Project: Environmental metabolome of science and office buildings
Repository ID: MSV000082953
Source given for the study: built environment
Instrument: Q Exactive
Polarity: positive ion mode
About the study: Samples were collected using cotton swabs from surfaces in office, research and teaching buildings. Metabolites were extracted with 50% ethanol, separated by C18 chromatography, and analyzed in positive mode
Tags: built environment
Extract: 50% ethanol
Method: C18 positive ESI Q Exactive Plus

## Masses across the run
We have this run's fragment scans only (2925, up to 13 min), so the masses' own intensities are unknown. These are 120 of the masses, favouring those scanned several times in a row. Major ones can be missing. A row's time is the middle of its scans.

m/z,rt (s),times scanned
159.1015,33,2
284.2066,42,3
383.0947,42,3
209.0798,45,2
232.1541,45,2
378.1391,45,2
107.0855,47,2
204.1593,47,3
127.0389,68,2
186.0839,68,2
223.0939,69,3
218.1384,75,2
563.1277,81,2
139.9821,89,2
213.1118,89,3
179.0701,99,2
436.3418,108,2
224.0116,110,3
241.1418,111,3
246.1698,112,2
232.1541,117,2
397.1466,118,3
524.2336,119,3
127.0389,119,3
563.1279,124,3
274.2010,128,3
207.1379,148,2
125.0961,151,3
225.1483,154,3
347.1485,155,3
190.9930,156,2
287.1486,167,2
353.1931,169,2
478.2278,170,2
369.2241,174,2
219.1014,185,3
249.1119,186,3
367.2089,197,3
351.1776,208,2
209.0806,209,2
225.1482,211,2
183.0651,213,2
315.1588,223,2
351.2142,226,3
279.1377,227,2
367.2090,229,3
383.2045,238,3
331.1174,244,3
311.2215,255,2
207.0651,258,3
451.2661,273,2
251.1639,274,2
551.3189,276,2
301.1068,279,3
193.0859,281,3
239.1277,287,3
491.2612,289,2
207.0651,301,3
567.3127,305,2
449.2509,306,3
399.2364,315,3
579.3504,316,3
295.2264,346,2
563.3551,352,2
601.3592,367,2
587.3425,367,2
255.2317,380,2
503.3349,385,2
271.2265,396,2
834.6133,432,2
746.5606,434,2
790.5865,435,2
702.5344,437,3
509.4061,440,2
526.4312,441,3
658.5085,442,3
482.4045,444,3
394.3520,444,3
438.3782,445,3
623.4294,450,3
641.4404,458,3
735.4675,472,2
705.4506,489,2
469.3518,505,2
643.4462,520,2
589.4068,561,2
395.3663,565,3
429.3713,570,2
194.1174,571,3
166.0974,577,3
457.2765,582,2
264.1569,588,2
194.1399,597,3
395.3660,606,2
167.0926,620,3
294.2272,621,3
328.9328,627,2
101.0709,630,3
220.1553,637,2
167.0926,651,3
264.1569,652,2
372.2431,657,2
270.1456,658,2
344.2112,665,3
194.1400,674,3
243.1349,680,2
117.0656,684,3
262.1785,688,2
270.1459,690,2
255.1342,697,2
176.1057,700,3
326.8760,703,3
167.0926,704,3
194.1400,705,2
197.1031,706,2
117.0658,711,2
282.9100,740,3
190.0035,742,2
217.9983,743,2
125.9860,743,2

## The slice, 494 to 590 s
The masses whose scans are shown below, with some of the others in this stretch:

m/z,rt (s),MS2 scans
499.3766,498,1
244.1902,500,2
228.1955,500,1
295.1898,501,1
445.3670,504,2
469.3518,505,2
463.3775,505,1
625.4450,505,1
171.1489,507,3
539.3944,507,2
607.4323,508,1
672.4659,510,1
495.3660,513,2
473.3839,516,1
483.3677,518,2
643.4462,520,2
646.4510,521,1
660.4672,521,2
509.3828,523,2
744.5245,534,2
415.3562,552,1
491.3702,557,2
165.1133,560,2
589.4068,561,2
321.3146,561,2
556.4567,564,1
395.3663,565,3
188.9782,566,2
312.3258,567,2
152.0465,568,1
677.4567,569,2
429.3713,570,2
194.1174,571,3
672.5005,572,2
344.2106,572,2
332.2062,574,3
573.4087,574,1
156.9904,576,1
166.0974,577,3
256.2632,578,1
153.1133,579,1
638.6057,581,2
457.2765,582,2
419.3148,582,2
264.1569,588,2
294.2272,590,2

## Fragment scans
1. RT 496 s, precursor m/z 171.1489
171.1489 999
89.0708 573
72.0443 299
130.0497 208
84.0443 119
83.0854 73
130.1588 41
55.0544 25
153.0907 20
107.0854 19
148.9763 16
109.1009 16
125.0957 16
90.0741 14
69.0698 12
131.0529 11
Ion C9H19N2O+, likely [M+H]+ of C9H18N2O; structure open.
Chance of each structure for C9H18N2O [M+H]+: 0.14 3-Cyclohexyl-1,1-dimethylurea, CN(C)C(=O)NC1CCCCC1; 0.86 not listed
Peak assignments: 55.0544: C4H7+; 72.0443: C3H6NO+ (loss of C6H13N); 83.0854: C6H11+ (loss of C3H8N2O); 84.0443: C4H6NO+ (loss of C5H13N); 89.0708: C3H9N2O+ (loss of C6H10); 171.1489: C9H19N2O+ precursor

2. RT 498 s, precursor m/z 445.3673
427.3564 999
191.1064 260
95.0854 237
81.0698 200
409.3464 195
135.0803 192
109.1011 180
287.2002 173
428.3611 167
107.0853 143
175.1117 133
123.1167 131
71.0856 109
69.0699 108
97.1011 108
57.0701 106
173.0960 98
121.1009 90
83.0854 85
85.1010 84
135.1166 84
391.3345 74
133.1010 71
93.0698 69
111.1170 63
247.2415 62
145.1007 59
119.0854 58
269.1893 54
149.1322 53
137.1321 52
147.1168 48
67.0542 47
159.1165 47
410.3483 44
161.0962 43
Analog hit: cholestan-6-oxo-3,5-diol (LMST01010126) | CC(C)CCCC(C)C1CCC2C3CC(=O)C4(O)CC(O)CCC4(C)C3CCC12C | [M+H-H2O]+ | delta +44.0262 | +C2H4O. That gives C29H49O3+. Treat the relationship as a lead only.
Peak assignments: 57.0701: C4H9+; 67.0542: C5H7+; 69.0699: C5H9+; 71.0856: C5H11+; 81.0698: C6H9+; 83.0854: C6H11+; 93.0698: C7H9+; 95.0854: C7H11+; 97.1011: C7H13+; 107.0853: C8H11+; 109.1011: C8H13+; 111.1170: C8H15+; 119.0854: C9H11+; 123.1167: C9H15+; 133.1010: C10H13+; 135.0803: C9H11O+; 135.1166: C10H15+; 145.1007: C11H13+; 147.1168: C11H15+; 149.1322: C11H17+; 159.1165: C12H15+; 175.1117: C12H15O+; 409.3464: C29H45O+ (loss of 2 H2O); 427.3564: C29H47O2+ (loss of H2O)

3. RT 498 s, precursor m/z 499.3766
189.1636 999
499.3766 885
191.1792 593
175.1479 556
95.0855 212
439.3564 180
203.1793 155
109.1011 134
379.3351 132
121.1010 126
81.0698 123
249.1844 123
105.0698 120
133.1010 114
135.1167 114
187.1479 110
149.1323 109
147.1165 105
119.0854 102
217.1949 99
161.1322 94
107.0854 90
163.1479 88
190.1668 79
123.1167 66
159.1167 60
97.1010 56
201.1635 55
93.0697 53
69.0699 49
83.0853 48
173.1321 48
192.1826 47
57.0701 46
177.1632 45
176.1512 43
Ion formula C32H51O4+; adduct and structure open. Class: Prenol lipids.
Peak assignments: 57.0701: C4H9+; 69.0699: C5H9+; 81.0698: C6H9+; 83.0853: C6H11+; 93.0697: C7H9+; 95.0855: C7H11+; 97.1010: C7H13+; 105.0698: C8H9+; 107.0854: C8H11+; 109.1011: C8H13+; 119.0854: C9H11+; 123.1167: C9H15+; 133.1010: C10H13+; 135.1167: C10H15+; 147.1165: C11H15+; 149.1323: C11H17+; 159.1167: C12H15+; 161.1322: C12H17+; 163.1479: C12H19+; 173.1321: C13H17+; 175.1479: C13H19+; 177.1632: C13H21+; 187.1479: C14H19+; 189.1636: C14H21+; 191.1792: C14H23+; 201.1635: C15H21+; 203.1793: C15H23+; 217.1949: C16H25+; 249.1844: C16H25O2+; 379.3351: C28H43+; 439.3564: C30H47O2+ (loss of C2H4O2); 499.3766: C32H51O4+ precursor

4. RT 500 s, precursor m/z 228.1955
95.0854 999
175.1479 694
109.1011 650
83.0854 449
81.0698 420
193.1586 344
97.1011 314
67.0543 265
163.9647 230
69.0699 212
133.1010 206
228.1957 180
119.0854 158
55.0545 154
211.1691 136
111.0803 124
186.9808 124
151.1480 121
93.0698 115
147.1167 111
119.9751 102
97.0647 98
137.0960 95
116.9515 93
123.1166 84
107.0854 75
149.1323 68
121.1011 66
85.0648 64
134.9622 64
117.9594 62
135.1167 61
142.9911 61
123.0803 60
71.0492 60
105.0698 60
Ion formula C13H26NO2+; adduct and structure open.
Peak assignments: 55.0545: C4H7+; 67.0543: C5H7+; 69.0699: C5H9+; 71.0492: C4H7O+; 81.0698: C6H9+; 83.0854: C6H11+; 85.0648: C5H9O+; 93.0698: C7H9+; 95.0854: C7H11+; 97.0647: C6H9O+; 97.1011: C7H13+; 105.0698: C8H9+; 107.0854: C8H11+; 109.1011: C8H13+; 111.0803: C7H11O+; 119.0854: C9H11+; 123.0803: C8H11O+; 123.1166: C9H15+; 133.1010: C10H13+; 135.1167: C10H15+; 147.1167: C11H15+; 149.1323: C11H17+; 151.1480: C11H19+ (loss of C2H7NO2); 175.1479: C13H19+ (loss of 2 H2O + NH3); 193.1586: C13H21O+ (loss of H2O + NH3); 211.1691: C13H23O2+ (loss of NH3); 228.1957: C13H26NO2+ precursor

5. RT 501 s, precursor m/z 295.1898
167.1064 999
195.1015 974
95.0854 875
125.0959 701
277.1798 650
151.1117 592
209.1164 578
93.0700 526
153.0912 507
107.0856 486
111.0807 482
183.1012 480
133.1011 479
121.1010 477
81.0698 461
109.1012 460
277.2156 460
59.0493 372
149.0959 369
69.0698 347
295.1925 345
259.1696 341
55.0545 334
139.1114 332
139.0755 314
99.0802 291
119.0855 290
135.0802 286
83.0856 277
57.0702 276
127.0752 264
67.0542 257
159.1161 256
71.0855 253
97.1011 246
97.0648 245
Ion formula C17H27O4+; adduct and structure open.
Peak assignments: 55.0545: C4H7+; 57.0702: C4H9+; 59.0493: C3H7O+; 67.0542: C5H7+; 69.0698: C5H9+; 71.0855: C5H11+; 81.0698: C6H9+; 83.0856: C6H11+; 93.0700: C7H9+; 95.0854: C7H11+; 97.0648: C6H9O+; 97.1011: C7H13+; 99.0802: C6H11O+; 107.0856: C8H11+; 109.1012: C8H13+; 111.0807: C7H11O+; 119.0855: C9H11+; 127.0752: C7H11O2+; 133.1011: C10H13+; 135.0802: C9H11O+; 139.0755: C8H11O2+; 139.1114: C9H15O+; 149.0959: C10H13O+; 151.1117: C10H15O+; 153.0912: C9H13O2+; 159.1161: C12H15+; 167.1064: C10H15O2+; 183.1012: C10H15O3+; 195.1015: C11H15O3+; 209.1164: C12H17O3+ (loss of C5H10O); 259.1696: C17H23O2+ (loss of 2 H2O); 277.1798: C17H25O3+ (loss of H2O); 295.1925: C17H27O4+ precursor

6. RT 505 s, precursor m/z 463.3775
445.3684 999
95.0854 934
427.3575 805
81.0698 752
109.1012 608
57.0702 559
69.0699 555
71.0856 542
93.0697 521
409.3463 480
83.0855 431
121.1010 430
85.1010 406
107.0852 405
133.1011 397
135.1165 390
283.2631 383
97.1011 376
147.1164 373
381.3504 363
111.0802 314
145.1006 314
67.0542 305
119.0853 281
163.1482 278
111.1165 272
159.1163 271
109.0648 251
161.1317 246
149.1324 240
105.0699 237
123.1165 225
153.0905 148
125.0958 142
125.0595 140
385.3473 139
Ion C29H51O4+, likely [M+H]+ of C29H50O4; structure open.
Chance of each structure for C29H50O4 [M+H]+: 0.07 CCC(CCC(C)C1CCC2C3COC(=O)C4CC(O)C(O)CC4(C)C3CCC12C)C(C)C; 0.03 CC(=O)C12OC(C)(CCCC(C)CCCC(C)CCCC(C)C)CCC1(O)C(=O)C(C)=C2C; 0.90 not listed
Peak assignments: 57.0702: C4H9+; 67.0542: C5H7+; 69.0699: C5H9+; 71.0856: C5H11+; 81.0698: C6H9+; 83.0855: C6H11+; 85.1010: C6H13+; 93.0697: C7H9+; 95.0854: C7H11+; 97.1011: C7H13+; 105.0699: C8H9+; 107.0852: C8H11+; 109.0648: C7H9O+; 109.1012: C8H13+; 111.0802: C7H11O+; 111.1165: C8H15+; 119.0853: C9H11+; 123.1165: C9H15+; 125.0595: C7H9O2+; 133.1011: C10H13+; 135.1165: C10H15+; 145.1006: C11H13+; 147.1164: C11H15+; 149.1324: C11H17+; 153.0905: C9H13O2+; 159.1163: C12H15+; 161.1317: C12H17+; 163.1482: C12H19+; 283.2631: C18H35O2+; 381.3504: C28H45+; 385.3473: C27H45O+ (loss of C2H6O3); 409.3463: C29H45O+ (loss of 3 H2O); 427.3575: C29H47O2+ (loss of 2 H2O); 445.3684: C29H49O3+ (loss of H2O)

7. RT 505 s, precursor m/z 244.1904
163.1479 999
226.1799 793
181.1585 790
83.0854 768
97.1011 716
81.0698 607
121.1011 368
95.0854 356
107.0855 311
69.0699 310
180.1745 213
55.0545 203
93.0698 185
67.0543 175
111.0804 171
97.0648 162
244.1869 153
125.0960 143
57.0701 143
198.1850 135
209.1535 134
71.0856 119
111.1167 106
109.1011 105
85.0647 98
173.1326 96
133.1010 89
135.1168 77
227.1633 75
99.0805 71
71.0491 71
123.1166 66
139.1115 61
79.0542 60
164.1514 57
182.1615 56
Ion formula C13H26NO3+; adduct and structure open. Class: Fatty Acyls.
Peak assignments: 55.0545: C4H7+; 57.0701: C4H9+; 67.0543: C5H7+; 69.0699: C5H9+; 71.0491: C4H7O+; 71.0856: C5H11+; 79.0542: C6H7+; 81.0698: C6H9+; 83.0854: C6H11+; 85.0647: C5H9O+; 93.0698: C7H9+; 95.0854: C7H11+; 97.0648: C6H9O+; 97.1011: C7H13+; 99.0805: C6H11O+; 107.0855: C8H11+; 109.1011: C8H13+; 111.0804: C7H11O+; 111.1167: C8H15+; 123.1166: C9H15+; 133.1010: C10H13+; 135.1168: C10H15+; 139.1115: C9H15O+; 163.1479: C12H19+; 173.1326: C13H17+; 180.1745: C12H22N+ (loss of CH2O2 + H2O); 181.1585: C12H21O+ (loss of CH5NO2); 198.1850: C12H24NO+ (loss of CH2O2); 209.1535: C13H21O2+ (loss of H2O + NH3); 226.1799: C13H24NO2+ (loss of H2O); 227.1633: C13H23O3+ (loss of NH3)

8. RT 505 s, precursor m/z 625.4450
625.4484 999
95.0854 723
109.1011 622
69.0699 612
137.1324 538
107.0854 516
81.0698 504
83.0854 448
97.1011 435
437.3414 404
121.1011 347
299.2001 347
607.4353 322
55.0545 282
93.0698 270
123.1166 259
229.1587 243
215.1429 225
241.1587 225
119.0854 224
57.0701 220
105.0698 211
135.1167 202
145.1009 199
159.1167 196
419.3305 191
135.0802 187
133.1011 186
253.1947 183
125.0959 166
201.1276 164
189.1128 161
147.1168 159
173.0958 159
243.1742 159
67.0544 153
Best ion formula, uncertain: C39H61O6+.
Peak assignments: 55.0545: C4H7+; 57.0701: C4H9+; 67.0544: C5H7+; 69.0699: C5H9+; 81.0698: C6H9+; 83.0854: C6H11+; 93.0698: C7H9+; 95.0854: C7H11+; 97.1011: C7H13+; 105.0698: C8H9+; 107.0854: C8H11+; 109.1011: C8H13+; 119.0854: C9H11+; 123.1166: C9H15+; 133.1011: C10H13+; 135.0802: C9H11O+; 135.1167: C10H15+; 137.1324: C10H17+; 145.1009: C11H13+; 147.1168: C11H15+; 159.1167: C12H15+; 173.0958: C12H13O+; 189.1128: C9H17O4+; 201.1276: C14H17O+; 215.1429: C15H19O+; 229.1587: C16H21O+; 241.1587: C17H21O+; 243.1742: C17H23O+; 253.1947: C19H25+; 299.2001: C20H27O2+; 419.3305: C30H43O+; 437.3414: C30H45O2+; 607.4353: C39H59O5+ (loss of H2O); 625.4484: C39H61O6+ precursor

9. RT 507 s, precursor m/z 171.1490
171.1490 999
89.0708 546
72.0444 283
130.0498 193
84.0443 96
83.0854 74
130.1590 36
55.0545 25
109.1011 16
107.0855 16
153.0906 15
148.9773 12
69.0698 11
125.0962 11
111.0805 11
Ion C9H19N2O+, likely [M+H]+ of C9H18N2O; structure open.
Chance of each structure for C9H18N2O [M+H]+: 0.14 3-Cyclohexyl-1,1-dimethylurea, CN(C)C(=O)NC1CCCCC1; 0.86 not listed
Peak assignments: 55.0545: C4H7+; 72.0444: C3H6NO+ (loss of C6H13N); 83.0854: C6H11+ (loss of C3H8N2O); 84.0443: C4H6NO+ (loss of C5H13N); 89.0708: C3H9N2O+ (loss of C6H10); 171.1490: C9H19N2O+ precursor

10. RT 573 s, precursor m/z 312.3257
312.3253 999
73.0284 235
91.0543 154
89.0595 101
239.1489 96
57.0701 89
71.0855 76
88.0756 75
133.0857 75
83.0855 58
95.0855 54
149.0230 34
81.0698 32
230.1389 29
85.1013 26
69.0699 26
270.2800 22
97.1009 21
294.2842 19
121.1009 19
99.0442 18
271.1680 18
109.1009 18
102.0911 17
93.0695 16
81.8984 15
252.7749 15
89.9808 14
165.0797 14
Ion formula C20H42NO+; adduct and structure open. May be an in-source fragment.

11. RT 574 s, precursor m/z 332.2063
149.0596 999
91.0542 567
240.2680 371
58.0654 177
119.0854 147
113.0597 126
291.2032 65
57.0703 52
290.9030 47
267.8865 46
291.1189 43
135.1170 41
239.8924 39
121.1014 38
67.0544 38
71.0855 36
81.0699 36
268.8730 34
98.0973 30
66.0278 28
Best ion formula, uncertain: C16H30NO6+. This spectrum alone may not be enough to confirm it.
Peak assignments: 57.0703: C4H9+; 58.0654: C3H8N+; 91.0542: C7H7+; 113.0597: C6H9O2+; 119.0854: C9H11+; 135.1170: C10H15+; 149.0596: C9H9O2+

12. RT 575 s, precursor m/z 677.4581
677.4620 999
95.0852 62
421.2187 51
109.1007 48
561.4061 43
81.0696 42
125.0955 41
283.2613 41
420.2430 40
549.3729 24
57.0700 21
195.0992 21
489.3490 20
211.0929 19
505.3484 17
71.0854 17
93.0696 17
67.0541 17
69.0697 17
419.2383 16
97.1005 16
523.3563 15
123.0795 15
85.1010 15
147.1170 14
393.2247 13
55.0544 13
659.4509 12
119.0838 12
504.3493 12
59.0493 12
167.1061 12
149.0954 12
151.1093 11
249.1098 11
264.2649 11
Best ion formula, uncertain: C37H66NaO9+.
Peak assignments: 55.0544: C4H7+; 57.0700: C4H9+; 59.0493: C3H7O+; 67.0541: C5H7+; 69.0697: C5H9+; 71.0854: C5H11+; 81.0696: C6H9+; 85.1010: C6H13+; 93.0696: C7H9+; 95.0852: C7H11+; 97.1005: C7H13+; 109.1007: C8H13+; 123.0795: C8H11O+; 147.1170: C11H15+; 149.0954: C10H13O+; 151.1093: C8H16NaO+; 167.1061: C10H15O2+; 195.0992: C9H16NaO3+; 211.0929: C9H16NaO4+; 249.1098: C12H18NaO4+; 393.2247: C20H34NaO6+; 421.2187: C21H34NaO7+; 505.3484: C28H50NaO6+; 659.4509: C37H64NaO8+ (loss of H2O); 677.4620: C37H66NaO9+ precursor

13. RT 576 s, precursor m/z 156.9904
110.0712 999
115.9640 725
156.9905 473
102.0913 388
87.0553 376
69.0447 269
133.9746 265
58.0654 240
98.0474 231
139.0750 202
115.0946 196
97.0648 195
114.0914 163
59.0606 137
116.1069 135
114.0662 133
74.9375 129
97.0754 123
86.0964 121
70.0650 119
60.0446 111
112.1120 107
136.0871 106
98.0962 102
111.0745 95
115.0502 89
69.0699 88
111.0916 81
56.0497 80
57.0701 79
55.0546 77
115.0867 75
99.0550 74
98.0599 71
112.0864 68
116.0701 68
No confident match or formula.

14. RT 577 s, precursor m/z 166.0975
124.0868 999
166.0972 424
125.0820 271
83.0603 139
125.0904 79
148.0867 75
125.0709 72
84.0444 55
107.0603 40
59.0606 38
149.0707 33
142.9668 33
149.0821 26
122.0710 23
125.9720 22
Ion C8H12N3O+, likely [M+H]+ of C8H11N3O; structure open.
Chance of each structure for C8H11N3O [M+H]+: 0.09 N-(2,5-dimethylpyrimidin-4-yl)acetamide, CC(=O)Nc1nc(C)ncc1C (in silico); 0.04 CC(=O)Nc1cnc(C)nc1C (in silico); 0.04 CC(=O)Nc1nc(C)cnc1C (in silico); 0.83 not listed
Peak assignments: 83.0603: C4H7N2+ (loss of C4H5NO); 84.0444: C4H6NO+ (loss of C4H6N2); 107.0603: C6H7N2+ (loss of C2H5NO); 124.0868: C6H10N3+ (loss of C2H2O); 125.0709: C6H9N2O+ (loss of C2H3N); 148.0867: C8H10N3+ (loss of H2O); 166.0972: C8H12N3O+ precursor

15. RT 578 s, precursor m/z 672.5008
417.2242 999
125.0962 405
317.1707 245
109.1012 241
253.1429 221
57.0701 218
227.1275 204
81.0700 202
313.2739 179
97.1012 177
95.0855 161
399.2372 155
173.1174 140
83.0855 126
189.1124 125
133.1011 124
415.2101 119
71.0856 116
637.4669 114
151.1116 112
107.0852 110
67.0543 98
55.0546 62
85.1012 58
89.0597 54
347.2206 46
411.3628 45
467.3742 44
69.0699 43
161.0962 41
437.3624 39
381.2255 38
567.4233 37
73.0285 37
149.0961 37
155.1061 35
Small ions: 173.1174 C9H17O3+, 151.1116 C10H15O+, 133.1011 C10H13+, 109.1012 C8H13+, 107.0852 C8H11+, 97.1012 C7H13+, 95.0855 C7H11+, 89.0597 C4H9O2+, 85.1012 C6H13+, 83.0855 C6H11+, 81.0700 C6H9+, 71.0856 C5H11+, 67.0543 C5H7+, 57.0701 C4H9+, 55.0546 C4H7+.

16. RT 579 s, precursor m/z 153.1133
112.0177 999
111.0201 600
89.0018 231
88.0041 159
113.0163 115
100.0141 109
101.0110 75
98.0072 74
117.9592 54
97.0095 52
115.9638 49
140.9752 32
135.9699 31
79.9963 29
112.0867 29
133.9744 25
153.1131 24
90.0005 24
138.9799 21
Ion formula C7H13N4+; adduct and structure open. This scan alone may not settle the call. Much of the strong signal is not assigned to this ion.

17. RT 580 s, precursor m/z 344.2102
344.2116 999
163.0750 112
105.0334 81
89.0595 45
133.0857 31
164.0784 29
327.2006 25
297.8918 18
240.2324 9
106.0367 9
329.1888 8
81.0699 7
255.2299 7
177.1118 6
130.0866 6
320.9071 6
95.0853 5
Small ions: 133.0857 C6H13O3+, 130.0866 C6H12NO2+, 89.0595 C4H9O2+, 81.0699 C6H9+.

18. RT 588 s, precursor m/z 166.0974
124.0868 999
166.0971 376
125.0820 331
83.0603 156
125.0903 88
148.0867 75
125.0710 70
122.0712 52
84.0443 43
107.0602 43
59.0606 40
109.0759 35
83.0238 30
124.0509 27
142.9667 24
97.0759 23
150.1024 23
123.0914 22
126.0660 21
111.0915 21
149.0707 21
Ion C8H12N3O+, likely [M+H]+ of C8H11N3O; structure open.
Chance of each structure for C8H11N3O [M+H]+: 0.09 N-(2,5-dimethylpyrimidin-4-yl)acetamide, CC(=O)Nc1nc(C)ncc1C (in silico); 0.04 CC(=O)Nc1cnc(C)nc1C (in silico); 0.04 CC(=O)Nc1nc(C)cnc1C (in silico); 0.83 not listed
Peak assignments: 83.0603: C4H7N2+ (loss of C4H5NO); 84.0443: C4H6NO+ (loss of C4H6N2); 107.0602: C6H7N2+ (loss of C2H5NO); 122.0712: C6H8N3+ (loss of C2H4O); 124.0868: C6H10N3+ (loss of C2H2O); 125.0710: C6H9N2O+ (loss of C2H3N); 148.0867: C8H10N3+ (loss of H2O); 166.0971: C8H12N3O+ precursor

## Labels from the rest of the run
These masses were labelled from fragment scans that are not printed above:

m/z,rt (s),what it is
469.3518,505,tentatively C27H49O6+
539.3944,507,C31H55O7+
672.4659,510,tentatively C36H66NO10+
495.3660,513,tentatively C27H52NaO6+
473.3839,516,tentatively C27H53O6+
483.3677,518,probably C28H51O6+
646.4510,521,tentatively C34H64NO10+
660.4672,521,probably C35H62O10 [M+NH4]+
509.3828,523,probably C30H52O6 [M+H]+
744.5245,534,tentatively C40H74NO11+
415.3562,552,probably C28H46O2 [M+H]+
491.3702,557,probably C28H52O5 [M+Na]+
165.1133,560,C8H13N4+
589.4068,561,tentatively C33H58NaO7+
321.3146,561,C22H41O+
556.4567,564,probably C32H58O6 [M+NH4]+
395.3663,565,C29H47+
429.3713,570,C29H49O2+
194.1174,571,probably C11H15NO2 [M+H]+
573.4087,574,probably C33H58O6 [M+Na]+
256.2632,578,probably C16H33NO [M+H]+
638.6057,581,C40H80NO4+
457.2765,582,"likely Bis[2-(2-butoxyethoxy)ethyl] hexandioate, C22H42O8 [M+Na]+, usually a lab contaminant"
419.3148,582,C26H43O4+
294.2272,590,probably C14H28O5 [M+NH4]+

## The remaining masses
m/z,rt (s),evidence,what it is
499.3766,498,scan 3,C32H51O4+
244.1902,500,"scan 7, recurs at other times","C13H26NO3+ (perhaps background, or a peak's tail)"
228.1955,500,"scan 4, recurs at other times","C13H26NO2+ (perhaps background, or a peak's tail)"
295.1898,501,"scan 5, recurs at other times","C17H27O4+ (perhaps background, or a peak's tail)"
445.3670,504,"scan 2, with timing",probably [M+H-H2O]+ of the molecule that gives 463.3775 (C29H50O4)
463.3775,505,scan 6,probably C29H50O4 [M+H]+
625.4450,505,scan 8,tentatively C39H61O6+
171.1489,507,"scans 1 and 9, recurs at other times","probably C9H18N2O [M+H]+ (perhaps background, or a peak's tail)"
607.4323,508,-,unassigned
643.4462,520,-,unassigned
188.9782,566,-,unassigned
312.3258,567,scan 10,probably C20H42NO+
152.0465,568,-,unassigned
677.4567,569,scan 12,tentatively C37H66NaO9+
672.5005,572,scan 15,unassigned
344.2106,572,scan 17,unassigned
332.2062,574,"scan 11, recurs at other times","tentatively C16H30NO6+ (perhaps background, or a peak's tail)"
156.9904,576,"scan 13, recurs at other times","unassigned (perhaps background, or a peak's tail)"
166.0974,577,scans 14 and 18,probably C8H11N3O [M+H]+
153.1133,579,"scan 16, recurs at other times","probably C7H13N4+ (the spectrum may be mixed) (perhaps background, or a peak's tail)"
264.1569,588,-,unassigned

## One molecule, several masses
- At 505 s, 2 masses probably come from one molecule, C29H50O4: 463.3775 [M+H]+ and 445.3670 [M+H-H2O]+.